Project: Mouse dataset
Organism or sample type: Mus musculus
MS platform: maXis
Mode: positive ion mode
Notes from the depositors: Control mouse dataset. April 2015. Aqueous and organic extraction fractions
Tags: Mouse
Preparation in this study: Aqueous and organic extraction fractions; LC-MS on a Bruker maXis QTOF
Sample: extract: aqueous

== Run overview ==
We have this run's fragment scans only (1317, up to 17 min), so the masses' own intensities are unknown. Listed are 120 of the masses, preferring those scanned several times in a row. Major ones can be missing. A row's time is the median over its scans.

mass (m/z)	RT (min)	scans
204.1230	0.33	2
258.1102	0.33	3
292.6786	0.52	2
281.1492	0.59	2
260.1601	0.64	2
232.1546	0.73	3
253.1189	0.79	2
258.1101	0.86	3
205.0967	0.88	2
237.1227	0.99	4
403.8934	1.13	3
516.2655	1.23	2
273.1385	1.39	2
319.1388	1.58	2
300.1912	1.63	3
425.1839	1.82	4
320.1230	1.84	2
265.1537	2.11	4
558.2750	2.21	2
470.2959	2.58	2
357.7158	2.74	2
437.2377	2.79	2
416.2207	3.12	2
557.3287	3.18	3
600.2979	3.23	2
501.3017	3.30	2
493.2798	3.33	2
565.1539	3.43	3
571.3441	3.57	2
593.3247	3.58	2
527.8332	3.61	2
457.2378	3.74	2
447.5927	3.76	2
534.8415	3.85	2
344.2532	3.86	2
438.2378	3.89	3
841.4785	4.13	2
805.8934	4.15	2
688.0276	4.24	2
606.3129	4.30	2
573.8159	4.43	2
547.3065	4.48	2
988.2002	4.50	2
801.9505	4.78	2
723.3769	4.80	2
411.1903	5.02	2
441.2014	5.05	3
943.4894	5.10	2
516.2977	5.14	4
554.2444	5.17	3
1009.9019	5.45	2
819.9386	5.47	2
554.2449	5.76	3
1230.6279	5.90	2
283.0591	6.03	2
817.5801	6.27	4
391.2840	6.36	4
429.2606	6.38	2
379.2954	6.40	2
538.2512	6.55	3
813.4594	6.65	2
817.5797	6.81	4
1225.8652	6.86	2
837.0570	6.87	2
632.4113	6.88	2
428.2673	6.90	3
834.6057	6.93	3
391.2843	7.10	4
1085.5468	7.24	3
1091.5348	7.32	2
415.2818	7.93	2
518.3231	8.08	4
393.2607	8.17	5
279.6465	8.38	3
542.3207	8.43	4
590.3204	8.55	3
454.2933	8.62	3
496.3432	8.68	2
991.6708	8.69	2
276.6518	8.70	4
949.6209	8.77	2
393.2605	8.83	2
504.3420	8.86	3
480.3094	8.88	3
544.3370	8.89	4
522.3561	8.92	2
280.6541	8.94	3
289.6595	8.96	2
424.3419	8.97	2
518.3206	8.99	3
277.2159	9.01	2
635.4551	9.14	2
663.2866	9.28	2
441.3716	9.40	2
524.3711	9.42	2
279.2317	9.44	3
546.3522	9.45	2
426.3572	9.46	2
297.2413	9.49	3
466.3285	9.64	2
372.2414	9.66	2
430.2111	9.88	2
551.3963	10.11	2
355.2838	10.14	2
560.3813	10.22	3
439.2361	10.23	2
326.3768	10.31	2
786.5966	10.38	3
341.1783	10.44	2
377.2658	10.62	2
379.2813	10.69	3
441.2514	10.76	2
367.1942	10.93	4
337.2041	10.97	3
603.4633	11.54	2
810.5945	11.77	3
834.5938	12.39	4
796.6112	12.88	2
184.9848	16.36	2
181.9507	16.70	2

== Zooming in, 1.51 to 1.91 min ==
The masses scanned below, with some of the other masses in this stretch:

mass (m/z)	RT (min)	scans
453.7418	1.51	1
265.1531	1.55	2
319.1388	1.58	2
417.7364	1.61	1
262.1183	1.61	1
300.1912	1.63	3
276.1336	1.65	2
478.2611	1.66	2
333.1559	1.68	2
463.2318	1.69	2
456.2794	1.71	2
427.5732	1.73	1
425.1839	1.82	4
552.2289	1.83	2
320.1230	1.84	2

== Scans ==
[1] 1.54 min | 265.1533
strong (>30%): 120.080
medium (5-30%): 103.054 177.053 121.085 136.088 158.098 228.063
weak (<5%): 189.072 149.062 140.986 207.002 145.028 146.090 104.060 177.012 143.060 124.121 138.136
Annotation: C14H21N2O3+; most likely C14H20N2O3 as [M+H]+. No structure assigned. Estimated probability 0.90. Class: Carboxylic acids and derivatives.
Peak formulas, by exact mass: 177.053 C10H9O3+ loss of C4H12N2 | 145.028 C9H5O2+ | 103.054 C8H7+ loss of C6H14N2O3

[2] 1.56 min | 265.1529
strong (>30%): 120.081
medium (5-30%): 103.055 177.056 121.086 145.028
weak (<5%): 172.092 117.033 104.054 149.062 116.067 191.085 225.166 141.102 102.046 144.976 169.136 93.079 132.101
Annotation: C14H21N2O3+; most likely C14H20N2O3 as [M+H]+. No structure assigned. Estimated probability 0.89. Class: Carboxylic acids and derivatives.
Peak formulas, by exact mass: 145.028 C9H5O2+ | 103.055 C8H7+ loss of C6H14N2O3

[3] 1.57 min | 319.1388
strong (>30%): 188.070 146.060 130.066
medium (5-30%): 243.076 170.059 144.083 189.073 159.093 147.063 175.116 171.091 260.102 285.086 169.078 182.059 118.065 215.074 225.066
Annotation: Likely Asn-Trp, NC(=O)CC(N)C(=O)NC(Cc1c[nH]c2ccccc12)C(=O)O or a close isomer (C15H18N4O4, [M+H]+). Estimated probability 0.70. Class: Carboxylic acids and derivatives.
Peak formulas, by exact mass: 260.102 C13H14N3O3+ loss of C2H5NO | 243.076 C13H11N2O3+ loss of C2H8N2O | 225.066 C13H9N2O2+ | 188.070 C11H10NO2+ loss of C4H9N3O2 | 171.091 C11H11N2+ loss of C4H8N2O4 | 146.060 C9H8NO+ loss of C6H11N3O3 | 130.066 C9H8N+ loss of C6H11N3O4 | 118.065 C8H8N+

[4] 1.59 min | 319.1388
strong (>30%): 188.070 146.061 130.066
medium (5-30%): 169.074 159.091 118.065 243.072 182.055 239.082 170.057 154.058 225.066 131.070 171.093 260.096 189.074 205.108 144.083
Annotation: Likely Asn-Trp, NC(=O)CC(N)C(=O)NC(Cc1c[nH]c2ccccc12)C(=O)O or a close isomer (C15H18N4O4, [M+H]+). Estimated probability 0.71.
Peak formulas, by exact mass: 239.082 C14H11N2O2+ | 225.066 C13H9N2O2+ | 205.108 C10H13N4O+ loss of C5H6O3 | 188.070 C11H10NO2+ loss of C4H9N3O2 | 182.055 C7H8N3O3+ loss of C8H11NO | 159.091 C10H11N2+ loss of C5H8N2O4 | 130.066 C9H8N+ loss of C6H11N3O4 | 118.065 C8H8N+

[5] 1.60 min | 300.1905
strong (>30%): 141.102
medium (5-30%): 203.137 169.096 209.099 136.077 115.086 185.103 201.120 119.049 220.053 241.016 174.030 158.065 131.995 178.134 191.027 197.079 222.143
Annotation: Ion formula probably C14H26N3O4+. A better scan would help confirm this.

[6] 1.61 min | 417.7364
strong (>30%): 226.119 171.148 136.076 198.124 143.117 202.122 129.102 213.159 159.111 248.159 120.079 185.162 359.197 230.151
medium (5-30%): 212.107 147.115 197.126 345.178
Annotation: Small ions: 136.076 C8H10NO+. Often a marker: 136.076 (tyrosine immonium); isomers are possible.

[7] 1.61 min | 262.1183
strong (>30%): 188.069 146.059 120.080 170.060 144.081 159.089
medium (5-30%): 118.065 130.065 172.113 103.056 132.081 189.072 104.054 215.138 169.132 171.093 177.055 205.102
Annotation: [M+H]+ of C13H15N3O3; a weak lead is Glycyl-tryptophan, NCC(=O)NC(Cc1c[nH]c2ccccc12)C(=O)O or something close to it. Estimated probability 0.68. Class: Carboxylic acids and derivatives.
Peak formulas, by exact mass: 188.069 C11H10NO2+ loss of C2H6N2O | 177.055 C10H9O3+ loss of C3H7N3 | 170.060 C11H8NO+ loss of C2H8N2O2 | 146.059 C9H8NO+ loss of C4H8N2O2 | 144.081 C10H10N+ loss of C3H6N2O3 | 132.081 C9H10N+ loss of C4H6N2O3 | 130.065 C9H8N+ loss of C4H8N2O3 | 118.065 C8H8N+ loss of C5H8N2O3

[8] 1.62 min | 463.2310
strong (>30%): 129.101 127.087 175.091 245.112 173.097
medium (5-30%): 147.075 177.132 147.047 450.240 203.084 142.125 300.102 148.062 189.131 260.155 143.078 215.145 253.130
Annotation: Small ions: 127.087 C6H11N2O+.

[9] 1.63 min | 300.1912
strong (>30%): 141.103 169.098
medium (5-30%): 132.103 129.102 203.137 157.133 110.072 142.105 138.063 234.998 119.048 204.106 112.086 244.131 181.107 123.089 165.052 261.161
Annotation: C14H26N3O4+; most likely C14H25N3O4 as [M+H]+. No structure assigned. A better scan would help confirm this. Estimated probability 0.74.
Chance of each structure for C14H25N3O4 [M+H]+: Pro-Ala-Ile, CCC(C)C(NC(=O)C(C)NC(=O)C1CCCN1)C(=O)O, p=0.17 | not listed, p=0.83
Peak formulas, by exact mass: 169.098 C8H13N2O2+ loss of C6H13NO2 | 157.133 C8H17N2O+ loss of C6H9NO3 | 141.103 C7H13N2O+ loss of C7H13NO3 | 112.086 C5H10N3+ loss of C9H16O4 | 110.072 C5H8N3+ loss of C9H18O4

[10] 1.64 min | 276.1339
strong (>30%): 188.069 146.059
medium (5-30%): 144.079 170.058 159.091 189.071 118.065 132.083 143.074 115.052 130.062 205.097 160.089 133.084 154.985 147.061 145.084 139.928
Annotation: [M+H]+ of C14H17N3O3; a weak lead is Alanyl-tryptophan, CC(N)C(=O)NC(Cc1c[nH]c2ccccc12)C(=O)O or something close to it. Estimated probability 0.68. Class: Carboxylic acids and derivatives.
Peak formulas, by exact mass: 205.097 C11H13N2O2+ loss of C3H5NO | 188.069 C11H10NO2+ loss of C3H8N2O | 159.091 C10H11N2+ loss of C4H7NO3 | 146.059 C9H8NO+ loss of C5H10N2O2 | 118.065 C8H8N+ loss of C6H10N2O3

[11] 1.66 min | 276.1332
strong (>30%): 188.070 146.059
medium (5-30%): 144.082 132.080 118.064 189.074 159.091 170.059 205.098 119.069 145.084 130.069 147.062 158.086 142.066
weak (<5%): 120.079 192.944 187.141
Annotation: [M+H]+ of C14H17N3O3; a weak lead is Alanyl-tryptophan, CC(N)C(=O)NC(Cc1c[nH]c2ccccc12)C(=O)O or something close to it. Estimated probability 0.69. Class: Carboxylic acids and derivatives.
Peak formulas, by exact mass: 205.098 C11H13N2O2+ loss of C3H5NO | 188.070 C11H10NO2+ loss of C3H8N2O | 170.059 C11H8NO+ loss of C3H10N2O2 | 159.091 C10H11N2+ loss of C4H7NO3 | 146.059 C9H8NO+ loss of C5H10N2O2 | 144.082 C10H10N+ loss of C4H8N2O3 | 132.080 C9H10N+ loss of C5H8N2O3 | 118.064 C8H8N+ loss of C6H10N2O3

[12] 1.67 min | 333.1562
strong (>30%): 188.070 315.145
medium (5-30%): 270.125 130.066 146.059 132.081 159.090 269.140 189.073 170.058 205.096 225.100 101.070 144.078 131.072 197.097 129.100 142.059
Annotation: [M+H]+ of C16H20N4O4; a weak lead is Glutaminyl-tryptophan, NC(=O)CCC(N)C(=O)NC(Cc1c[nH]c2ccccc12)C(=O)O or something close to it. Estimated probability 0.59.
Peak formulas, by exact mass: 315.145 C16H19N4O3+ loss of H2O | 270.125 C15H16N3O2+ loss of CH5NO2 | 269.140 C15H17N4O+ loss of CH2O2 + H2O | 225.100 C11H15NO4+• | 205.096 C11H13N2O2+ loss of C5H8N2O2 | 188.070 C11H10NO2+ loss of C5H11N3O2 | 146.059 C9H8NO+ loss of C7H13N3O3 | 132.081 C9H10N+ | 101.070 C4H9N2O+

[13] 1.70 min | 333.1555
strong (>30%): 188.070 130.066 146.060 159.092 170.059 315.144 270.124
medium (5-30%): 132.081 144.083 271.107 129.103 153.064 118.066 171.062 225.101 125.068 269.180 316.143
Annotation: Ion formula probably C16H21N4O4+. Estimated probability 0.59. Class: Carboxylic acids and derivatives.
Chance of each structure for C16H20N4O4 [M+H]+: NC(=O)C(N)CCC(=O)NC(Cc1c[nH]c2ccccc12)C(=O)O, p=0.21 | Glutaminyl-tryptophan, NC(=O)CCC(N)C(=O)NC(Cc1c[nH]c2ccccc12)C(=O)O, p=0.05 | CC(N)C(=O)NCC(=O)NC(Cc1c[nH]c2ccccc12)C(=O)O, p=0.03 | not listed, p=0.71
Peak formulas, by exact mass: 315.144 C16H19N4O3+ loss of H2O | 271.107 C15H15N2O3+ loss of CH6N2O | 270.124 C15H16N3O2+ loss of CH5NO2 | 225.101 C14H13N2O+ loss of C2H8N2O3 | 188.070 C11H10NO2+ loss of C5H11N3O2 | 170.059 C11H8NO+ loss of C5H13N3O3 | 159.092 C10H11N2+ loss of C6H10N2O4 | 146.060 C9H8NO+ loss of C7H13N3O3 | 132.081 C9H10N+ | 130.066 C9H8N+ | 118.066 C8H8N+

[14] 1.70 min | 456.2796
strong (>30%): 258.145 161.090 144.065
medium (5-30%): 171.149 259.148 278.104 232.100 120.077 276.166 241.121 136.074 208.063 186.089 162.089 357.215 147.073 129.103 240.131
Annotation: Small ions: 144.065 C6H10NO3+.

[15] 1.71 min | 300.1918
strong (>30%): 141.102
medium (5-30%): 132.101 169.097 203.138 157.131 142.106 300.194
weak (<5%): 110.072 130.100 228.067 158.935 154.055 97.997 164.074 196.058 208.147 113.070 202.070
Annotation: C14H26N3O4+; most likely C14H25N3O4 as [M+H]+. No structure assigned. Estimated probability 0.80.
Chance of each structure for C14H25N3O4 [M+H]+: Pro-Ala-Ile, CCC(C)C(NC(=O)C(C)NC(=O)C1CCCN1)C(=O)O, p=0.23 | not listed, p=0.77
Peak formulas, by exact mass: 300.194 C14H26N3O4+ (precursor) | 203.138 C9H19N2O3+ loss of C5H7NO | 169.097 C8H13N2O2+ loss of C6H13NO2 | 141.102 C7H13N2O+ loss of C7H13NO3 | 132.101 C6H14NO2+ loss of C8H12N2O2 | 110.072 C5H8N3+ loss of C9H18O4

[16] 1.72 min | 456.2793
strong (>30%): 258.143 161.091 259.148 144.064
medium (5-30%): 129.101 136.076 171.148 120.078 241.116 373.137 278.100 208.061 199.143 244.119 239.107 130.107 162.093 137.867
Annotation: Small ions: 161.091 C6H13N2O3+.

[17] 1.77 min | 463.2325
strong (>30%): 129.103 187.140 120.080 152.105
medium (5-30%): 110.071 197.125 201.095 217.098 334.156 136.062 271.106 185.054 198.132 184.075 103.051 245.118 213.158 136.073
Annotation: Unknown.

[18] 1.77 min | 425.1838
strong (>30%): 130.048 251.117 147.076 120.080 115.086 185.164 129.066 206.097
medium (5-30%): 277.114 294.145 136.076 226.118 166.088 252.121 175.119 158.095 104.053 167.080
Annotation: Ion formula probably C19H29N4O5S+. Estimated probability 0.59.
Chance of each structure for C19H28N4O5S [M+H]+: Met-Phe-Gln, CSCCC(N)C(=O)NC(Cc1ccccc1)C(=O)NC(CCC(N)=O)C(=O)O, p=0.23 | Phe-Met-Gln, CSCCC(NC(=O)C(N)Cc1ccccc1)C(=O)NC(CCC(N)=O)C(=O)O, p=0.09 | not listed, p=0.68
Peak formulas, by exact mass: 294.145 C14H20N3O4+ loss of C5H9NOS | 277.114 C15H19NO2S+• | 226.118 C10H16N3O3+ loss of C9H13NO2S | 206.097 C15H12N+ | 185.164 C10H21N2O+ | 175.119 C6H15N4O2+ | 158.095 C11H12N+ | 147.076 C5H11N2O3+ | 136.076 C8H10NO+ | 129.066 C5H9N2O2+ | 115.086 C5H11N2O+ | 104.053 C4H10NS+

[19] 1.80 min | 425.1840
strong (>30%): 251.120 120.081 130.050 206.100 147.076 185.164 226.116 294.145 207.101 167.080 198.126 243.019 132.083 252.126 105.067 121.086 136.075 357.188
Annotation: Small ions: 147.076 C5H11N2O3+, 130.050 C5H8NO3+.

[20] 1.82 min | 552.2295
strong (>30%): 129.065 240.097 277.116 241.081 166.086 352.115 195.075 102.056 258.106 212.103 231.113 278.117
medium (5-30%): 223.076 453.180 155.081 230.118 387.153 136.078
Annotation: Small ions: 102.056 C4H8NO2+.

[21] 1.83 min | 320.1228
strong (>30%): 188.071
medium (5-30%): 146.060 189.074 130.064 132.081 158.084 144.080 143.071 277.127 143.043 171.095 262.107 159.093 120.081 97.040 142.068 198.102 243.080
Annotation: C15H18N3O5+; most likely C15H17N3O5 as [M+H]+. No structure assigned. Estimated probability 0.80. Class: Carboxylic acids and derivatives.
Chance of each structure for C15H17N3O5 [M+H]+: O=C(CCC(=O)NC(Cc1c[nH]c2ccccc12)C(=O)O)NO, p=0.15 | aspartyltryptophan, NC(CC(=O)O)C(=O)NC(Cc1c[nH]c2ccccc12)C(=O)O, p=0.14 | NC(CC(=O)NC(Cc1c[nH]c2ccccc12)C(=O)O)C(=O)O, p=0.06 | Tryptophyl-Aspartate, NC(Cc1c[nH]c2ccccc12)C(=O)NC(CC(=O)O)C(=O)O, p=0.05 | O=C(O)CNC(=O)CNC(Cc1c[nH]c2ccccc12)C(=O)O (in silico), p=0.04 | not listed, p=0.56
Peak formulas, by exact mass: 262.107 C14H16NO4+ loss of CH2N2O | 198.102 C12H12N3+ loss of C3H6O5 | 188.071 C11H10NO2+ loss of C4H8N2O3 | 158.084 C10H10N2+• | 146.060 C9H8NO+ loss of C6H10N2O4 | 144.080 C10H10N+ loss of C5H8N2O5 | 132.081 C9H10N+ loss of C6H8N2O5 | 97.040 C4H5N2O+

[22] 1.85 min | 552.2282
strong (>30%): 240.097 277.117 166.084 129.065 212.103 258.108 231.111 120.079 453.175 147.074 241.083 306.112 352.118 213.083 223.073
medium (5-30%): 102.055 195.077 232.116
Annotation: Small ions: 129.065 C5H9N2O2+, 102.055 C4H8NO2+.

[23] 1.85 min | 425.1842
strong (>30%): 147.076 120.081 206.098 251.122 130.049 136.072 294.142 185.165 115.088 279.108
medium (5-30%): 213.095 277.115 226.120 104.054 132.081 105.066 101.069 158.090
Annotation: Small ions: 147.076 C5H11N2O3+, 132.081 C9H10N+, 130.049 C5H8NO3+.

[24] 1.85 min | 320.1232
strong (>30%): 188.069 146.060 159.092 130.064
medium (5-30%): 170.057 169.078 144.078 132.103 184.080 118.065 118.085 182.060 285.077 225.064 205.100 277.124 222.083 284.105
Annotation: [M+H]+ of C15H17N3O5; a weak lead is aspartyltryptophan, NC(CC(=O)O)C(=O)NC(Cc1c[nH]c2ccccc12)C(=O)O or something close to it. Estimated probability 0.51. Class: Carboxylic acids and derivatives.
Chance of each structure for C15H17N3O5 [M+H]+: aspartyltryptophan, NC(CC(=O)O)C(=O)NC(Cc1c[nH]c2ccccc12)C(=O)O, p=0.36 | NC(CC(=O)NC(Cc1c[nH]c2ccccc12)C(=O)O)C(=O)O, p=0.05 | 2,5-diamino-3-(1H-indol-3-yl)-4-oxoheptanedioic acid, NC(CC(=O)O)C(=O)C(c1c[nH]c2ccccc12)C(N)C(=O)O, p=0.03 | not listed, p=0.56
Peak formulas, by exact mass: 188.069 C11H10NO2+ loss of C4H8N2O3 | 182.060 C12H8NO+ loss of C3H10N2O4 | 170.057 C8H10O4+• | 159.092 C10H11N2+ loss of C5H7NO5 | 146.060 C9H8NO+ loss of C6H10N2O4 | 130.064 C9H8N+ loss of C6H10N2O5 | 118.065 C8H8N+

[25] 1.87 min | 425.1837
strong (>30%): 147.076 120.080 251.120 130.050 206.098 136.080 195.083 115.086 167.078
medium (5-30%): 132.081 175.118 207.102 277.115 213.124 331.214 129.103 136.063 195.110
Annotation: Small ions: 147.076 C5H11N2O3+, 132.081 C9H10N+, 130.050 C5H8NO3+, 115.086 C5H11N2O+.

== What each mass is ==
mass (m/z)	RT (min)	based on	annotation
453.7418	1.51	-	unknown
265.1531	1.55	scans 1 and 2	probably C14H20N2O3 [M+H]+
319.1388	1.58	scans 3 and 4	likely Asn-Trp or an isomer, C15H18N4O4 [M+H]+
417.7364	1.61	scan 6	unknown
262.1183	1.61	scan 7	tentatively Glycyl-tryptophan or an isomer, C13H15N3O3 [M+H]+
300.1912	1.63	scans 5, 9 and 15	probably C14H25N3O4 [M+H]+
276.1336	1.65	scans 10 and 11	tentatively Alanyl-tryptophan or an isomer, C14H17N3O3 [M+H]+
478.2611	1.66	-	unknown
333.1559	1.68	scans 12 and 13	tentatively Glutaminyl-tryptophan or an isomer, C16H20N4O4 [M+H]+
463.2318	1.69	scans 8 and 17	unknown
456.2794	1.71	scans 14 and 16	unknown
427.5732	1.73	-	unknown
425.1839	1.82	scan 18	tentatively C19H29N4O5S+
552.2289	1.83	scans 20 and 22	unknown
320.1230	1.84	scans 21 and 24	tentatively aspartyltryptophan or an isomer, C15H17N3O5 [M+H]+